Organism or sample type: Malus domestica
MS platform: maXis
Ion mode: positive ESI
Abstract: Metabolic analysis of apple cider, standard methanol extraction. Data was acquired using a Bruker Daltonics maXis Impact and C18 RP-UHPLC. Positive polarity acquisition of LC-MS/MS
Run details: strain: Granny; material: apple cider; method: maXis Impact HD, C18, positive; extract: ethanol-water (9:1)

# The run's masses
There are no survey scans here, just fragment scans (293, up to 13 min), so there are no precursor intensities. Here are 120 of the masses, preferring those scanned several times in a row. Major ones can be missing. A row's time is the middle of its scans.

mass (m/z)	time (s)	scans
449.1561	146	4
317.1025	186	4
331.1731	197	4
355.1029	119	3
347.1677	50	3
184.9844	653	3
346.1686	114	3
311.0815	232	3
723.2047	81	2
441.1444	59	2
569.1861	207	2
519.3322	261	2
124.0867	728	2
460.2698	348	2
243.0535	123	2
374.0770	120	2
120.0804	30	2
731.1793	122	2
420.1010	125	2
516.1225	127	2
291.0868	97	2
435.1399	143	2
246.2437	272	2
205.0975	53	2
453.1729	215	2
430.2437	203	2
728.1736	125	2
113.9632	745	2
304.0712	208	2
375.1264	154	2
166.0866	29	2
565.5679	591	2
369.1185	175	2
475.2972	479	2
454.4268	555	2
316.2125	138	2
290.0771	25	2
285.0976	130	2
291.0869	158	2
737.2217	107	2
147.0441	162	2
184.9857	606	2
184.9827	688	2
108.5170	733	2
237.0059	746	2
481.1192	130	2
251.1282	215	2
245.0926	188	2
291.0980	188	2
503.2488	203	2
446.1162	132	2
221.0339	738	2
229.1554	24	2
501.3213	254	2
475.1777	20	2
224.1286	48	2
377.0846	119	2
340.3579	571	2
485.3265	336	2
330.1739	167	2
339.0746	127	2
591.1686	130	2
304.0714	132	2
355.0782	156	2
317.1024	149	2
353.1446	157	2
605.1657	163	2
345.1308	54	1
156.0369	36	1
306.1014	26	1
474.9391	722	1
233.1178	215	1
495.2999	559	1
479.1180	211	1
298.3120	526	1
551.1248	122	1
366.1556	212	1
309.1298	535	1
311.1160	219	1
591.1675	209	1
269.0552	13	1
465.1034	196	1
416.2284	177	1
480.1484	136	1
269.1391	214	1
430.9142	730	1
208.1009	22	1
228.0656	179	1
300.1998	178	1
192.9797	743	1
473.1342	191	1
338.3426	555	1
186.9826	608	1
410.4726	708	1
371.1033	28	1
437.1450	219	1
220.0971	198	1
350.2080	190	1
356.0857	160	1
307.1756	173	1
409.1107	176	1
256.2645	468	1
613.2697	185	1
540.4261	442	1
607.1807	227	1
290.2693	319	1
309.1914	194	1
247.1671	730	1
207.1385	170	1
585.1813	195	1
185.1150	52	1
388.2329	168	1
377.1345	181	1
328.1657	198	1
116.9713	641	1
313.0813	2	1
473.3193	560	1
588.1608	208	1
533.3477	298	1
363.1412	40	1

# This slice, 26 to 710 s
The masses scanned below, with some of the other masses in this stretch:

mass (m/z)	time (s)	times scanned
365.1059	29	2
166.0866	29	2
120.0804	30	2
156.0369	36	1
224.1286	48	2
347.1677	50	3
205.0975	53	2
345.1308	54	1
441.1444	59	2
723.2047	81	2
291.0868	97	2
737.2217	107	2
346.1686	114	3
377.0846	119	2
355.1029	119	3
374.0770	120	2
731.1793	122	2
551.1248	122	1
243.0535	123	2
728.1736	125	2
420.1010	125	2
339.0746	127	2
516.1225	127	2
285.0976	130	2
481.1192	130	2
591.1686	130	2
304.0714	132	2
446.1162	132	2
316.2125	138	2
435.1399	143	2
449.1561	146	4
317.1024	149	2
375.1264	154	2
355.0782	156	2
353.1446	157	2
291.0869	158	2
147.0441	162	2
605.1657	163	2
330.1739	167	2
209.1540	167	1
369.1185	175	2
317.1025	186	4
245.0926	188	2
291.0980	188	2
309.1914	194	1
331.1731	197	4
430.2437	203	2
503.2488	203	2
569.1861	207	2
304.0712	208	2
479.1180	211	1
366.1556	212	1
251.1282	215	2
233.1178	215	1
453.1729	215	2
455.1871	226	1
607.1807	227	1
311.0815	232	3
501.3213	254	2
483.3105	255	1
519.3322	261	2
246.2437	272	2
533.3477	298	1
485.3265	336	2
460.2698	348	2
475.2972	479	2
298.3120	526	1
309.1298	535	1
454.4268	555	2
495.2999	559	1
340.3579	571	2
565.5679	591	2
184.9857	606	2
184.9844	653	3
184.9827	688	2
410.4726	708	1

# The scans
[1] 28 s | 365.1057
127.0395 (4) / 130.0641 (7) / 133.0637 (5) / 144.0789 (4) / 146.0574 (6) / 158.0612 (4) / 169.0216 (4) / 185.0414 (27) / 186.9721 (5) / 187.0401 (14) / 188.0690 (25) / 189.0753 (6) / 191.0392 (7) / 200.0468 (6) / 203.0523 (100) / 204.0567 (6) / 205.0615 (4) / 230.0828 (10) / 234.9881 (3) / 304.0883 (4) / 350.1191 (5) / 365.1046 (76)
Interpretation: The ion is C12H22NaO11+.
Peak assignments: 133.0637 C9H9O+ | 185.0414 C6H10NaO5+ | 203.0523 C6H12NaO6+ | 365.1046 C12H22NaO11+ precursor

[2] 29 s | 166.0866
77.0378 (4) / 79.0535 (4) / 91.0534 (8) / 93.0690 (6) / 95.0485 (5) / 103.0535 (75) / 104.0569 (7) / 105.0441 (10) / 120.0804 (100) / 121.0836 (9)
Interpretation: Level 2: Phenylalanine | C9H11NO2 | [M+H]+ | NC(Cc1ccccc1)C(=O)O Regioisomers cannot be ruled out by MS2. Compound class: Carboxylic acids and derivatives.
Peak assignments: 79.0535 C6H7+ | 91.0534 C7H7+ benzyl/tropylium | 93.0690 C7H9+ | 95.0485 C6H7O+ | 103.0535 C8H7+ | 120.0804 C8H10N+ phenylalanine immonium

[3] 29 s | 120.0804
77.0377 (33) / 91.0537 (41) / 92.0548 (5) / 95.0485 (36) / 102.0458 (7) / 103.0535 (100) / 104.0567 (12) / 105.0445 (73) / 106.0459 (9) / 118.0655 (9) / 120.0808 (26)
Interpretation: The ion is C8H10N+. Possibly formed in the source.
Peak assignments: 77.0377 C6H5+ | 91.0537 C7H7+ | 103.0535 C8H7+ | 120.0808 C8H10N+ precursor

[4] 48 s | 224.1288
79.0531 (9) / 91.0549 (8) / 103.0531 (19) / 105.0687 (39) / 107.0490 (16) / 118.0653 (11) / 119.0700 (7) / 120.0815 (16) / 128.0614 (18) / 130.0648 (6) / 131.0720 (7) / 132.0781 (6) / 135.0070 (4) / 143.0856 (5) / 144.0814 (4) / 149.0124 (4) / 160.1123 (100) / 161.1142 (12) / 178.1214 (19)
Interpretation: The ion is C12H18NO3+. Class: Carboxylic acids and derivatives.
Peak assignments: 79.0531 C6H7+ | 91.0549 C7H7+ | 103.0531 C8H7+ | 105.0687 C8H9+ | 107.0490 C7H7O+ | 118.0653 C8H8N+ | 119.0700 C5H11O3+ | 120.0815 C8H10N+ | 128.0614 C10H8+• | 143.0856 C11H11+ | 144.0814 C10H10N+ | 160.1123 C11H14N+ | 178.1214 C11H16NO+

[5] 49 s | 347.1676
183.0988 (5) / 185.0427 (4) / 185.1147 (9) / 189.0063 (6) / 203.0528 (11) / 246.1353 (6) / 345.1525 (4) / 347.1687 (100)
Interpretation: Likely formula C14H28O8 ([M+Na]+, ion C14H28NaO8+).
Peak assignments: 183.0988 C8H16NaO3+ | 185.1147 C8H18NaO3+ | 203.0528 C6H12NaO6+ | 347.1687 C14H28NaO8+ precursor

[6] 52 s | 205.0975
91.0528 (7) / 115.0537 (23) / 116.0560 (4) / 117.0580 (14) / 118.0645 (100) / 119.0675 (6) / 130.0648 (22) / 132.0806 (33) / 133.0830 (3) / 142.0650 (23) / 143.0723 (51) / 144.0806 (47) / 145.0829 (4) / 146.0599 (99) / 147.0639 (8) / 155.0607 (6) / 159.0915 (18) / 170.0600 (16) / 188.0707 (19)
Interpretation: Putatively Tryptophan (C11H12N2O2, [M+H]+): NC(Cc1c[nH]c2ccccc12)C(=O)O Isomers are not excluded. Compound class: Organoheterocyclic compounds / Indoles and derivatives.
Peak assignments: 115.0537 C9H7+ | 117.0580 C8H7N+• | 118.0645 C8H8N+ | 130.0648 C9H8N+ indolylmethyl (quinolinium) | 132.0806 C9H10N+ | 142.0650 C10H8N+ | 143.0723 C10H9N+• | 144.0806 C10H10N+ | 146.0599 C9H8NO+ | 159.0915 C10H11N2+ tryptophan immonium | 170.0600 C11H8NO+ | 188.0707 C11H10NO2+

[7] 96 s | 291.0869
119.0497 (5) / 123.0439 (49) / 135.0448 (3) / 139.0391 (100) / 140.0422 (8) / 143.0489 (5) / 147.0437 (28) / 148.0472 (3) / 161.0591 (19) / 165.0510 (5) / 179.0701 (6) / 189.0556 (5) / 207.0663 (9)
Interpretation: Putatively epicatechin (C15H14O6, [M+H]+): Oc1cc(O)c2c(c1)OC(c1ccc(O)c(O)c1)C(O)C2 The spectrum does not separate it from 3`,4,4`,5,7-Pentahydroxyflavan (Oc1cc(O)c2c(c1)OC(c1ccc(O)c(O)c1)CC2O). Belongs to Flavonoids.
Peak assignments: 119.0497 C8H7O+ | 123.0439 C7H7O2+ | 135.0448 C8H7O2+ | 139.0391 C7H7O3+ | 143.0489 C10H7O+ | 147.0437 C9H7O2+ | 161.0591 C10H9O2+ | 179.0701 C10H11O3+

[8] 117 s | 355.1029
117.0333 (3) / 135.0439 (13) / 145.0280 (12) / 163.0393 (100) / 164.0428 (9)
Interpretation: Level 2: Chlorogenic Acid | C16H18O9 | [M+H]+ | c1(O)ccc(C=CC(=O)OC2CC(O)(C(=O)O)CC(O)C2O)cc1O Alternative with the same formula: Cryptochlorogenic acid (O=C(C=Cc1ccc(O)c(O)c1)OC1C(O)CC(O)(C(=O)O)CC1O). (Organic oxygen compounds > Organooxygen compounds).
Peak assignments: 117.0333 C8H5O+ | 135.0439 C8H7O2+ | 145.0280 C9H5O2+ | 163.0393 C9H7O3+

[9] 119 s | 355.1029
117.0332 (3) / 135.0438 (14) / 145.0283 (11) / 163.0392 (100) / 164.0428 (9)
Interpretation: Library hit: Chlorogenic Acid; C16H18O9; [M+H]+; O=C(C=Cc1ccc(O)c(O)c1)OC1CC(O)(C(=O)O)CC(O)C1O. Ambiguous: Cryptochlorogenic acid (O=C(C=Cc1ccc(O)c(O)c1)OC1C(O)CC(O)(C(=O)O)CC1O) fits too. (Organic oxygen compounds > Organooxygen compounds).
Peak assignments: 117.0332 C8H5O+ | 135.0438 C8H7O2+ | 145.0283 C9H5O2+ | 163.0392 C9H7O3+

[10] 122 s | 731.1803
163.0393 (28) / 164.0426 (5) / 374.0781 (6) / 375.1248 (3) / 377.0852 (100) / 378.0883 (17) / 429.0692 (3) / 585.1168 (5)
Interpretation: Appears at about the same time as scan 8, and together they fit one molecule, C16H18O9, as [M+H]+ there and [2M+Na]+ here. That would make the ion C32H36NaO18+.
Peak assignments: 163.0393 C9H7O3+ | 377.0852 C18H17O9+

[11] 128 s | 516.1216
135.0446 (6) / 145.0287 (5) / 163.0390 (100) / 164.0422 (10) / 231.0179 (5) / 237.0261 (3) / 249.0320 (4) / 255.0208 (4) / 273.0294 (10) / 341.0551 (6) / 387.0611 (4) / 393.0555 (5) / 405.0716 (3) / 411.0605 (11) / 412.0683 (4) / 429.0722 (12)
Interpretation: Formula only (level 4): C17H24F2N3O11P, [M+H]+.

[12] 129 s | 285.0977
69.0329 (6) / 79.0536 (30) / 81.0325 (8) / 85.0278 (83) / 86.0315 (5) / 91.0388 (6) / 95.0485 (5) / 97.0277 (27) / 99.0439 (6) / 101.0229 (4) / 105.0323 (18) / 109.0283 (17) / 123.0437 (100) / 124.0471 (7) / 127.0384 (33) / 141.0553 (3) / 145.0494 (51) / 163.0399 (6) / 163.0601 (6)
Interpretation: [M+H]+ of C13H16O7; probably Benzoyl-beta-D-glucoside, O=C(OC1OC(CO)C(O)C(O)C1O)c1ccccc1 or a near isomer. Class: Organooxygen compounds.
Peak assignments: 69.0329 C4H5O+ | 79.0536 C6H7+ | 81.0325 C5H5O+ | 85.0278 C4H5O2+ | 91.0388 C3H7O3+ | 95.0485 C6H7O+ | 97.0277 C5H5O2+ | 99.0439 C5H7O2+ | 105.0323 C7H5O+ | 109.0283 C6H5O2+ | 123.0437 C7H7O2+ | 127.0384 C6H7O3+ | 145.0494 C6H9O4+ | 163.0601 C6H11O5+

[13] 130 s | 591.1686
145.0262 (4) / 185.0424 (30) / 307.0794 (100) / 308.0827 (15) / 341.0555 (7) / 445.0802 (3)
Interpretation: Comes out with scan 12, and together they fit one molecule, C13H16O7, as [M+H]+ there and [2M+Na]+ here. The ion is then C26H32NaO14+.
Peak assignments: 185.0424 C6H10NaO5+

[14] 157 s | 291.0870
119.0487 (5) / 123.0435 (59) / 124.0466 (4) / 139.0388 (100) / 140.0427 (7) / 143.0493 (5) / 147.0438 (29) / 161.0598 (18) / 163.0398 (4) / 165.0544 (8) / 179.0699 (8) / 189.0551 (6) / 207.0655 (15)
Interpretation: Putatively epicatechin (C15H14O6, [M+H]+): Oc1cc(O)c2c(c1)OC(c1ccc(O)c(O)c1)C(O)C2 Ambiguous: 3`,4,4`,5,7-Pentahydroxyflavan (Oc1cc(O)c2c(c1)OC(c1ccc(O)c(O)c1)CC2O) fits too. Belongs to Flavonoids.
Peak assignments: 119.0487 C8H7O+ | 123.0435 C7H7O2+ | 139.0388 C7H7O3+ | 143.0493 C10H7O+ | 147.0438 C9H7O2+ | 161.0598 C10H9O2+ | 165.0544 C9H9O3+ | 179.0699 C10H11O3+ | 189.0551 C11H9O3+ | 207.0655 C11H11O4+

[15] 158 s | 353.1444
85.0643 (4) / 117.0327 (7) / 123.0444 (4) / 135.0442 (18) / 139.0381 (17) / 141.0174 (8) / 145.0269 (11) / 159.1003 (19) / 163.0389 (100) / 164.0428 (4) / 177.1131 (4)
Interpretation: Likely formula C14H24O10 ([M+H]+, ion C14H25O10+).
Peak assignments: 85.0643 C5H9O+ | 117.0327 C8H5O+ | 123.0444 C7H7O2+ | 135.0442 C8H7O2+ | 139.0381 C7H7O3+ | 141.0174 C6H5O4+ | 159.1003 C8H15O3+ | 163.0389 C9H7O3+

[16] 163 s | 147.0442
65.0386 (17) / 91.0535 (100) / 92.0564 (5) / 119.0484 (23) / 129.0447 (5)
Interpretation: The ion is C9H7O2+.
Peak assignments: 65.0386 C5H5+ | 91.0535 C7H7+ | 119.0484 C8H7O+

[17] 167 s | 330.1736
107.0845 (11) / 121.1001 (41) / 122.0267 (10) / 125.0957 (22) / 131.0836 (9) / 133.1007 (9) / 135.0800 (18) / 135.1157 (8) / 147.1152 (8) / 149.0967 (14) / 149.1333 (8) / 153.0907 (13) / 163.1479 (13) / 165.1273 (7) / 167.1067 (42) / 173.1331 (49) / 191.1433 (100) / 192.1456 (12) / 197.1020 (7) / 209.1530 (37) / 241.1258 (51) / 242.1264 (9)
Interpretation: Likely formula C16H27NO4S ([M+H]+, ion C16H28NO4S+).
Structure candidates for C16H27NO4S [M+H]+, most likely first: CC1=C(C(=O)CC(C)SCC(N)C(=O)O)C(C)(C)CC(O)C1 (in silico) 11% | other 89%
Peak assignments: 107.0845 C8H11+ | 121.1001 C9H13+ | 122.0267 C3H8NO2S+ | 125.0957 C8H13O+ | 133.1007 C10H13+ | 135.0800 C9H11O+ | 135.1157 C10H15+ | 149.0967 C10H13O+ | 153.0907 C9H13O2+ | 163.1479 C12H19+ | 165.1273 C11H17O+ | 167.1067 C10H15O2+ | 173.1331 C13H17+ | 191.1433 C13H19O+ | 209.1530 C13H21O2+ | 241.1258 C13H21O2S+

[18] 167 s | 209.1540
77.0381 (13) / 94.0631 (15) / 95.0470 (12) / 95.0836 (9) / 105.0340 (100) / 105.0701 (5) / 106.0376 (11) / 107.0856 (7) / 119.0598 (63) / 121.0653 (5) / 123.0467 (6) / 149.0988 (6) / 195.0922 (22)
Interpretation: Likely formula C13H20O2 ([M+H]+, ion C13H21O2+). Some main peaks are unassigned, so the spectrum may be mixed.

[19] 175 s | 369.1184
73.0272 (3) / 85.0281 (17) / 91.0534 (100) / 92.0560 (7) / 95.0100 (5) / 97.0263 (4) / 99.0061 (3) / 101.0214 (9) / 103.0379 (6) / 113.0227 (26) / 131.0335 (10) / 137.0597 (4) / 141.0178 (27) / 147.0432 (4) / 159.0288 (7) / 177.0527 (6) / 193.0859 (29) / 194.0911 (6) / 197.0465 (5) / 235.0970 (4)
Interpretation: The ion is C17H21O9+. Class: Organooxygen compounds.
Peak assignments: 85.0281 C4H5O2+ | 91.0534 C7H7+ | 103.0379 C4H7O3+ | 113.0227 C5H5O3+ | 131.0335 C5H7O4+ | 141.0178 C6H5O4+ | 147.0432 C9H7O2+ | 159.0288 C6H7O5+ | 193.0859 C11H13O3+

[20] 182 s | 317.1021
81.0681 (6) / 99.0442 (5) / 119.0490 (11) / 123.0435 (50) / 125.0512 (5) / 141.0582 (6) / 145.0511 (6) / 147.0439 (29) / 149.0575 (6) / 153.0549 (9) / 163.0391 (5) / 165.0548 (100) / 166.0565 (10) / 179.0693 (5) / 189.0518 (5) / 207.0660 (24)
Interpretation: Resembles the [M+H]+ spectrum of Claussequinone (COC1=CC(=O)C(C2COc3cc(O)ccc3C2)=CC1=O, m/z 287.0914); the precursor differs by +CH2O. Formula C17H16O6, [M+H]+. The scaffold is a hypothesis.
Peak assignments: 123.0435 C7H7O2+ | 147.0439 C9H7O2+ | 153.0549 C8H9O3+ | 163.0391 C9H7O3+ | 165.0548 C9H9O3+ | 179.0693 C10H11O3+

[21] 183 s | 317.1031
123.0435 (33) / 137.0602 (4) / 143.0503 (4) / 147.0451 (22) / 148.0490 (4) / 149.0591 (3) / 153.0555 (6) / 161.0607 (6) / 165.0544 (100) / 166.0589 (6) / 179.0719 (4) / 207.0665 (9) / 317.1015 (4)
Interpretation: The ion is C17H17O6+. Possibly formed in the source.
Peak assignments: 123.0435 C7H7O2+ | 165.0544 C9H9O3+ | 317.1015 C17H17O6+ precursor

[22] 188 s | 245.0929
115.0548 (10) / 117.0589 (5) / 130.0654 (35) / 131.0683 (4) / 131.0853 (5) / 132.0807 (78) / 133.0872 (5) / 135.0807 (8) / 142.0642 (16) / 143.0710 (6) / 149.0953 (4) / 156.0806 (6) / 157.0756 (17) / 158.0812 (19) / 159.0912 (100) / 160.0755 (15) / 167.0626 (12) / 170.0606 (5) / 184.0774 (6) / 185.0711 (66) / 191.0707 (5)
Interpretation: The ion is C13H13N2O3+.
Peak assignments: 115.0548 C9H7+ | 130.0654 C9H8N+ | 131.0853 C10H11+ | 132.0807 C9H10N+ | 135.0807 C9H11O+ | 142.0642 C10H8N+ | 149.0953 C10H13O+ | 156.0806 C11H10N+ | 157.0756 C10H9N2+ | 159.0912 C10H11N2+ | 160.0755 C10H10NO+ | 170.0606 C11H8NO+ | 185.0711 C11H9N2O+ | 191.0707 C11H11O3+

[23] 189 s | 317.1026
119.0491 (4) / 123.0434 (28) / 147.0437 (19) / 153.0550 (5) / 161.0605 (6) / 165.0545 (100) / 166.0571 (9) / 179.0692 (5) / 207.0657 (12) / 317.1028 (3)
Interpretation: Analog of 3`,4,4`,5,7-Pentahydroxyflavan (Oc1cc(O)c2c(c1)OC(c1ccc(O)c(O)c1)CC2O); mass difference +26.0157, +C2H2. Formula C17H16O6, [M+H]+. Likely change: C2H2 more (two carbons and a double bond). The formula is firmer than the structure.
Peak assignments: 119.0491 C8H7O+ | 123.0434 C7H7O2+ | 147.0437 C9H7O2+ | 153.0550 C8H9O3+ | 165.0545 C9H9O3+ | 179.0692 C10H11O3+ | 207.0657 C11H11O4+ | 317.1028 C17H17O6+ precursor

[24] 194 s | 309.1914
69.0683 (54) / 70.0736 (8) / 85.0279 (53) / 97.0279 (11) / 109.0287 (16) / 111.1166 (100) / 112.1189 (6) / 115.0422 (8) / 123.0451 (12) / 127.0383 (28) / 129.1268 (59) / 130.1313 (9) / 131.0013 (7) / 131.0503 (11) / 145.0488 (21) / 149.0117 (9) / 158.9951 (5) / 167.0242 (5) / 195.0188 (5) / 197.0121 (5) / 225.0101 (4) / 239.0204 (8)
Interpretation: Likely formula C14H28O7 ([M+H]+, ion C14H29O7+). Class: Fatty Acyls.
Peak assignments: 85.0279 C4H5O2+ | 97.0279 C5H5O2+ | 109.0287 C6H5O2+ | 111.1166 C8H15+ | 127.0383 C6H7O3+ | 129.1268 C8H17O+ | 145.0488 C6H9O4+

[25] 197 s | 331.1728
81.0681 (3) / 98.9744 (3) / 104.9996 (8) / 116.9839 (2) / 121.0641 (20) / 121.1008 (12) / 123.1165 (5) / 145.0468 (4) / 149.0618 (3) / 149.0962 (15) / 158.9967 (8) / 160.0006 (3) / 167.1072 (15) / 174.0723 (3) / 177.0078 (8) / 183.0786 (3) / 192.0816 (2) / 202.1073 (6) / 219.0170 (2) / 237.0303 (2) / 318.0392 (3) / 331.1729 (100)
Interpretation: Appears at about the same time as scan 24, and together they fit one molecule, C14H28O7, as [M+H]+ there and [M+Na]+ here. So this ion is probably C14H28NaO7+.
Peak assignments: 121.0641 C8H9O+ | 121.1008 C9H13+ | 123.1165 C9H15+ | 145.0468 C4H10NaO4+ | 149.0962 C10H13O+ | 167.1072 C10H15O2+ | 331.1729 C14H28NaO7+ precursor

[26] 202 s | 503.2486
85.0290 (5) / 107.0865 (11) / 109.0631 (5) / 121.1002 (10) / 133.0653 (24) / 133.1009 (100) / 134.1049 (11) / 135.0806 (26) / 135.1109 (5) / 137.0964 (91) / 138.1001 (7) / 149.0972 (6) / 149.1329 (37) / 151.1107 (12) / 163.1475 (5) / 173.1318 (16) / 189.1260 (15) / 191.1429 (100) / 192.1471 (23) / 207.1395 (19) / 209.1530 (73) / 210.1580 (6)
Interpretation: The ion is C24H39O11+. Class: Fatty Acyls.
Peak assignments: 85.0290 C4H5O2+ | 121.1002 C9H13+ | 133.0653 C9H9O+ | 133.1009 C10H13+ | 135.0806 C9H11O+ | 137.0964 C9H13O+ | 149.1329 C11H17+ | 151.1107 C10H15O+ | 163.1475 C12H19+ | 173.1318 C13H17+ | 189.1260 C13H17O+ | 191.1429 C13H19O+ | 209.1530 C13H21O2+

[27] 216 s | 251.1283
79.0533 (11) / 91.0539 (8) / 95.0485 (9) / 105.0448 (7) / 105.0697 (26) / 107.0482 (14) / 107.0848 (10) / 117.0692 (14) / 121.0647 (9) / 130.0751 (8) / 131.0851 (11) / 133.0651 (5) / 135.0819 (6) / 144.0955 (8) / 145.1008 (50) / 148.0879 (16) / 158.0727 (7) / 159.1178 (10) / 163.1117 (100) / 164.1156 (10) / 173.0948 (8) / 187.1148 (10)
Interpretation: Likely formula C14H18O4 ([M+H]+, ion C14H19O4+).
Peak assignments: 79.0533 C6H7+ | 91.0539 C7H7+ | 95.0485 C6H7O+ | 105.0697 C8H9+ | 107.0482 C7H7O+ | 107.0848 C8H11+ | 117.0692 C9H9+ | 121.0647 C8H9O+ | 131.0851 C10H11+ | 133.0651 C9H9O+ | 145.1008 C11H13+ | 148.0879 C10H12O+• | 163.1117 C11H15O+ | 173.0948 C12H13O+

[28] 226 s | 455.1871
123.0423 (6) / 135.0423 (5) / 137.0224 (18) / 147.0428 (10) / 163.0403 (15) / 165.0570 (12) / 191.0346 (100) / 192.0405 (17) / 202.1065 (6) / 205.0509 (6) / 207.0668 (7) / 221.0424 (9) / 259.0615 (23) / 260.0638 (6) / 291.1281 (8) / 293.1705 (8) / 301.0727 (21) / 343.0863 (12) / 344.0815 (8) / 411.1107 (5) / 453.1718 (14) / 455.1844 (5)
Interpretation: Tentative composition C20H32NaO10+. A better scan would help confirm this.

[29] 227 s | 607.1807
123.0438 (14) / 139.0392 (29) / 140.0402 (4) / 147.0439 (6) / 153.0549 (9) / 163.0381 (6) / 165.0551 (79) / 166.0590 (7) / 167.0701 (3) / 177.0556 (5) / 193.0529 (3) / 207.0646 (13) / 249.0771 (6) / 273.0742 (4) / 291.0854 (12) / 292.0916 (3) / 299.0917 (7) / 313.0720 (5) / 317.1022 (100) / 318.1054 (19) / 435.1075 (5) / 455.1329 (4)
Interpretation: Likely formula C32H30O12 ([M+H]+, ion C32H31O12+). Class: Flavonoids.
Structure candidates for C32H30O12 [M+H]+, most likely first: CC(c1c(O)cc(O)c2c1OC(c1ccc(O)c(O)c1)C(O)C2)c1c(O)cc(O)c2c1OC(c1ccc(O)c(O)c1)C(O)C2 32% | CC(c1c(O)cc2c(c1O)CC(O)C(c1ccc(O)c(O)c1)O2)c1c(O)cc(O)c2c1OC(c1ccc(O)c(O)c1)C(O)C2 15% | CCc1c(O)cc(O)c2c1OC(c1ccc(O)c(O)c1)C(O)C2c1c(O)cc(O)c2c1OC(c1ccc(O)c(O)c1)C(O)C2 13% | Cc1c(O)c(Cc2c(O)cc(O)c3c2OC(c2ccc(O)c(O)c2)C(O)C3)c(O)c2c1OC(c1ccc(O)c(O)c1)C(O)C2 4% | other 36%
Peak assignments: 123.0438 C7H7O2+ | 139.0392 C7H7O3+ | 147.0439 C9H7O2+ | 153.0549 C8H9O3+ | 163.0381 C9H7O3+ | 165.0551 C9H9O3+ | 207.0646 C11H11O4+ | 291.0854 C15H15O6+ | 299.0917 C17H15O5+ | 317.1022 C17H17O6+ | 435.1075 C24H19O8+ | 455.1329 C24H23O9+

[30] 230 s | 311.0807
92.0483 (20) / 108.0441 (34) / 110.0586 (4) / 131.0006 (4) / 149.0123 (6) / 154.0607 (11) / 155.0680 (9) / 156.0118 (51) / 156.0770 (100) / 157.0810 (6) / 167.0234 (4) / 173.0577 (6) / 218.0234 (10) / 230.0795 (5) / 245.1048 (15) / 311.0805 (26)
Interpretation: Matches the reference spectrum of Sulfadimethoxine. Formula C12H14N4O4S, ion [M+H]+, structure COc1cc(NS(=O)(=O)c2ccc(N)cc2)nc(OC)n1. The spectrum does not separate it from Sulfadoxine (COc1ncnc(NS(=O)(=O)c2ccc(N)cc2)c1OC). Compound class: Benzenoids > Benzene and substituted derivatives.
Peak assignments: 92.0483 C6H6N+ | 108.0441 C6H6NO+ | 154.0607 C6H8N3O2+ | 156.0118 C6H6NO2S+ | 156.0770 C6H10N3O2+ | 218.0234 C6H8N3O4S+ | 311.0805 C12H15N4O4S+ precursor

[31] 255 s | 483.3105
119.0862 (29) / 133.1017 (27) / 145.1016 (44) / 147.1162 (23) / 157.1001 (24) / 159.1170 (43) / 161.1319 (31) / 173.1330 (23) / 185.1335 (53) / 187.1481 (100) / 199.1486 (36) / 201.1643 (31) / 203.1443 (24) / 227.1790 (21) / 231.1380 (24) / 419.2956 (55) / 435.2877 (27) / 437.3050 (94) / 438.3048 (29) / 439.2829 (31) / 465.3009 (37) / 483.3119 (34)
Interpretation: The ion is C30H43O5+.
Peak assignments: 119.0862 C9H11+ | 133.1017 C10H13+ | 145.1016 C11H13+ | 147.1162 C11H15+ | 157.1001 C12H13+ | 159.1170 C12H15+ | 161.1319 C12H17+ | 173.1330 C13H17+ | 187.1481 C14H19+ | 199.1486 C15H19+ | 201.1643 C15H21+ | 227.1790 C17H23+ | 231.1380 C15H19O2+ | 435.2877 C29H39O3+ | 437.3050 C29H41O3+ | 439.2829 C28H39O4+ | 465.3009 C30H41O4+ | 483.3119 C30H43O5+ precursor

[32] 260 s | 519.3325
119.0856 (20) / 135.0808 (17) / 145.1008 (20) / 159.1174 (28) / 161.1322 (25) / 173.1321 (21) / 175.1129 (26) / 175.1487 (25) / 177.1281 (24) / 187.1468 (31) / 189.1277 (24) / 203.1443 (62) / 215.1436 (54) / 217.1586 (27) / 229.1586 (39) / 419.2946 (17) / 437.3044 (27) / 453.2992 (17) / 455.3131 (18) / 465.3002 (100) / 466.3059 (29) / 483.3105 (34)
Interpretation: Likely formula C30H46O7 ([M+H]+, ion C30H47O7+).
Peak assignments: 119.0856 C9H11+ | 135.0808 C9H11O+ | 145.1008 C11H13+ | 159.1174 C12H15+ | 161.1322 C12H17+ | 173.1321 C13H17+ | 175.1487 C13H19+ | 187.1468 C14H19+ | 189.1277 C13H17O+ | 217.1586 C15H21O+ | 229.1586 C16H21O+ | 419.2946 C29H39O2+ | 437.3044 C29H41O3+ | 453.2992 C29H41O4+ | 455.3131 C29H43O4+ | 465.3002 C30H41O4+ | 483.3105 C30H43O5+

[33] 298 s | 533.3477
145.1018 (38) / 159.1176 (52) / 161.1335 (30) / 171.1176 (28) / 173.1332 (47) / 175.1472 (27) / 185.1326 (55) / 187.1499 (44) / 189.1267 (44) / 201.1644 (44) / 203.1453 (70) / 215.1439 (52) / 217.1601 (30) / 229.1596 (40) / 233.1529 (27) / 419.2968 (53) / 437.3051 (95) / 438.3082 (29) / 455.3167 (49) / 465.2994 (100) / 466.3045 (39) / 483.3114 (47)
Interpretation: No annotation.

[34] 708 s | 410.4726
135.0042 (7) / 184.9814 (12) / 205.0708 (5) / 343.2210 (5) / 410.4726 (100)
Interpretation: Tentative composition C28H60N+.

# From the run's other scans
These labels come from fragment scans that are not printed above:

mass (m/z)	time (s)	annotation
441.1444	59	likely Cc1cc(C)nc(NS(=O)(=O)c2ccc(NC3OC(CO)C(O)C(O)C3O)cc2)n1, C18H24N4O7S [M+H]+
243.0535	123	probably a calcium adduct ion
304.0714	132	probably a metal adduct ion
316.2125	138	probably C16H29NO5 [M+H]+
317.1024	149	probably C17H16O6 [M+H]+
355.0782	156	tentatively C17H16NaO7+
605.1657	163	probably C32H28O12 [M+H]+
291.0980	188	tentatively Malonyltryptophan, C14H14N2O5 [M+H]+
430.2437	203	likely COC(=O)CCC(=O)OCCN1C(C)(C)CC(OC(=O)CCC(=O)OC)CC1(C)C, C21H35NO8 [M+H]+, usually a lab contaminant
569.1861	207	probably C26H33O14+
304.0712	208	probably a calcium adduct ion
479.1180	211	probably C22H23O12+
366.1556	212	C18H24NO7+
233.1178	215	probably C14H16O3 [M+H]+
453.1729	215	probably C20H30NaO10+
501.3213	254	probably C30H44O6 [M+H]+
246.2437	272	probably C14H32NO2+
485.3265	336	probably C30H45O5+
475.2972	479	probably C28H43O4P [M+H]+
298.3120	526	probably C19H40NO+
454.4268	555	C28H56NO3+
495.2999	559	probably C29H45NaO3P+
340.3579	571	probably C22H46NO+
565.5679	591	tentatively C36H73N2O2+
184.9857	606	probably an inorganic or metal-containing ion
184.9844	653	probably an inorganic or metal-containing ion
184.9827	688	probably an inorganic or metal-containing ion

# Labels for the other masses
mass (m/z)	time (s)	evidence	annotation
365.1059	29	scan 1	C12H22NaO11+
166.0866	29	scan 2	putatively Phenylalanine, C9H11NO2 [M+H]+
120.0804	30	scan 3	C8H10N+
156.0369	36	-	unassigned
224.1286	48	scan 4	C12H18NO3+
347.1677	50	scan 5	probably C14H28O8 [M+Na]+
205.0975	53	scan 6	putatively Tryptophan, C11H12N2O2 [M+H]+
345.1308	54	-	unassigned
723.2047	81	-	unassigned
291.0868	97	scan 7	putatively epicatechin or an isomer, C15H14O6 [M+H]+
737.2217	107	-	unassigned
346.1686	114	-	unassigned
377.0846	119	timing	probably [M+Na]+ of the molecule that gives 355.1029 (putatively Chlorogenic Acid or an isomer)
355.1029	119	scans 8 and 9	putatively Chlorogenic Acid or an isomer, C16H18O9 [M+H]+
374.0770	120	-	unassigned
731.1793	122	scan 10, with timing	probably [2M+Na]+ of the molecule that gives 355.1029 (putatively Chlorogenic Acid or an isomer)
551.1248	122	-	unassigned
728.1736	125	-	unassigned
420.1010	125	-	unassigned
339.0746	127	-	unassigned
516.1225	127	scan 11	probably C17H24F2N3O11P [M+H]+
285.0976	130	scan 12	likely Benzoyl-beta-D-glucoside or an isomer, C13H16O7 [M+H]+
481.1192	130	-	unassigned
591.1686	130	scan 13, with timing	probably [2M+Na]+ of the molecule that gives 285.0976 (likely Benzoyl-beta-D-glucoside or an isomer)
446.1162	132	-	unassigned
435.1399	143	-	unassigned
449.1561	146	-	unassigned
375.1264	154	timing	probably [M+Na]+ of the molecule that gives 353.1446 (C14H24O10)
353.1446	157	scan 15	probably C14H24O10 [M+H]+
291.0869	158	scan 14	putatively epicatechin or an isomer, C15H14O6 [M+H]+
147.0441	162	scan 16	C9H7O2+
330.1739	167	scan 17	probably C16H27NO4S [M+H]+
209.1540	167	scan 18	probably C13H20O2 [M+H]+ (the spectrum may be mixed)
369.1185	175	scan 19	C17H21O9+
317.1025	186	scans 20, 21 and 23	probably C17H16O6 [M+H]+
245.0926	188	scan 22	C13H13N2O3+
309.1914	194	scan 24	probably C14H28O7 [M+H]+
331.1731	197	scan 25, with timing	probably [M+Na]+ of the molecule that gives 309.1914 (C14H28O7)
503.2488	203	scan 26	C24H39O11+
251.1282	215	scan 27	probably C14H18O4 [M+H]+
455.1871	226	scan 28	tentatively C20H32NaO10+
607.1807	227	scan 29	probably C32H30O12 [M+H]+
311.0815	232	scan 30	putatively Sulfadimethoxine or an isomer, C12H14N4O4S [M+H]+, often an added standard
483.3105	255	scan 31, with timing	probably [M+H-H2O]+ of the molecule that gives 501.3213 (C30H44O6)
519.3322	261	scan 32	probably C30H46O7 [M+H]+
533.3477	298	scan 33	unassigned
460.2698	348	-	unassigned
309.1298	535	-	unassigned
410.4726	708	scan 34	tentatively C28H60N+

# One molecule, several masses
- At 119 s, 3 masses probably come from one molecule, putatively Chlorogenic Acid or an isomer (C16H18O9): 355.1029 [M+H]+, 377.0846 [M+Na]+ and 731.1793 [2M+Na]+.
- At 130 s, 2 masses probably come from one molecule, likely Benzoyl-beta-D-glucoside or an isomer (C13H16O7): 285.0976 [M+H]+ and 591.1686 [2M+Na]+.
- At 157 s, 2 masses probably come from one molecule, C14H24O10: 353.1446 [M+H]+ and 375.1264 [M+Na]+.
- At 194 s, 2 masses probably come from one molecule, C14H28O7: 309.1914 [M+H]+ and 331.1731 [M+Na]+.
- At 254 s, 2 masses probably come from one molecule, C30H44O6: 501.3213 [M+H]+ and 483.3105 [M+H-H2O]+.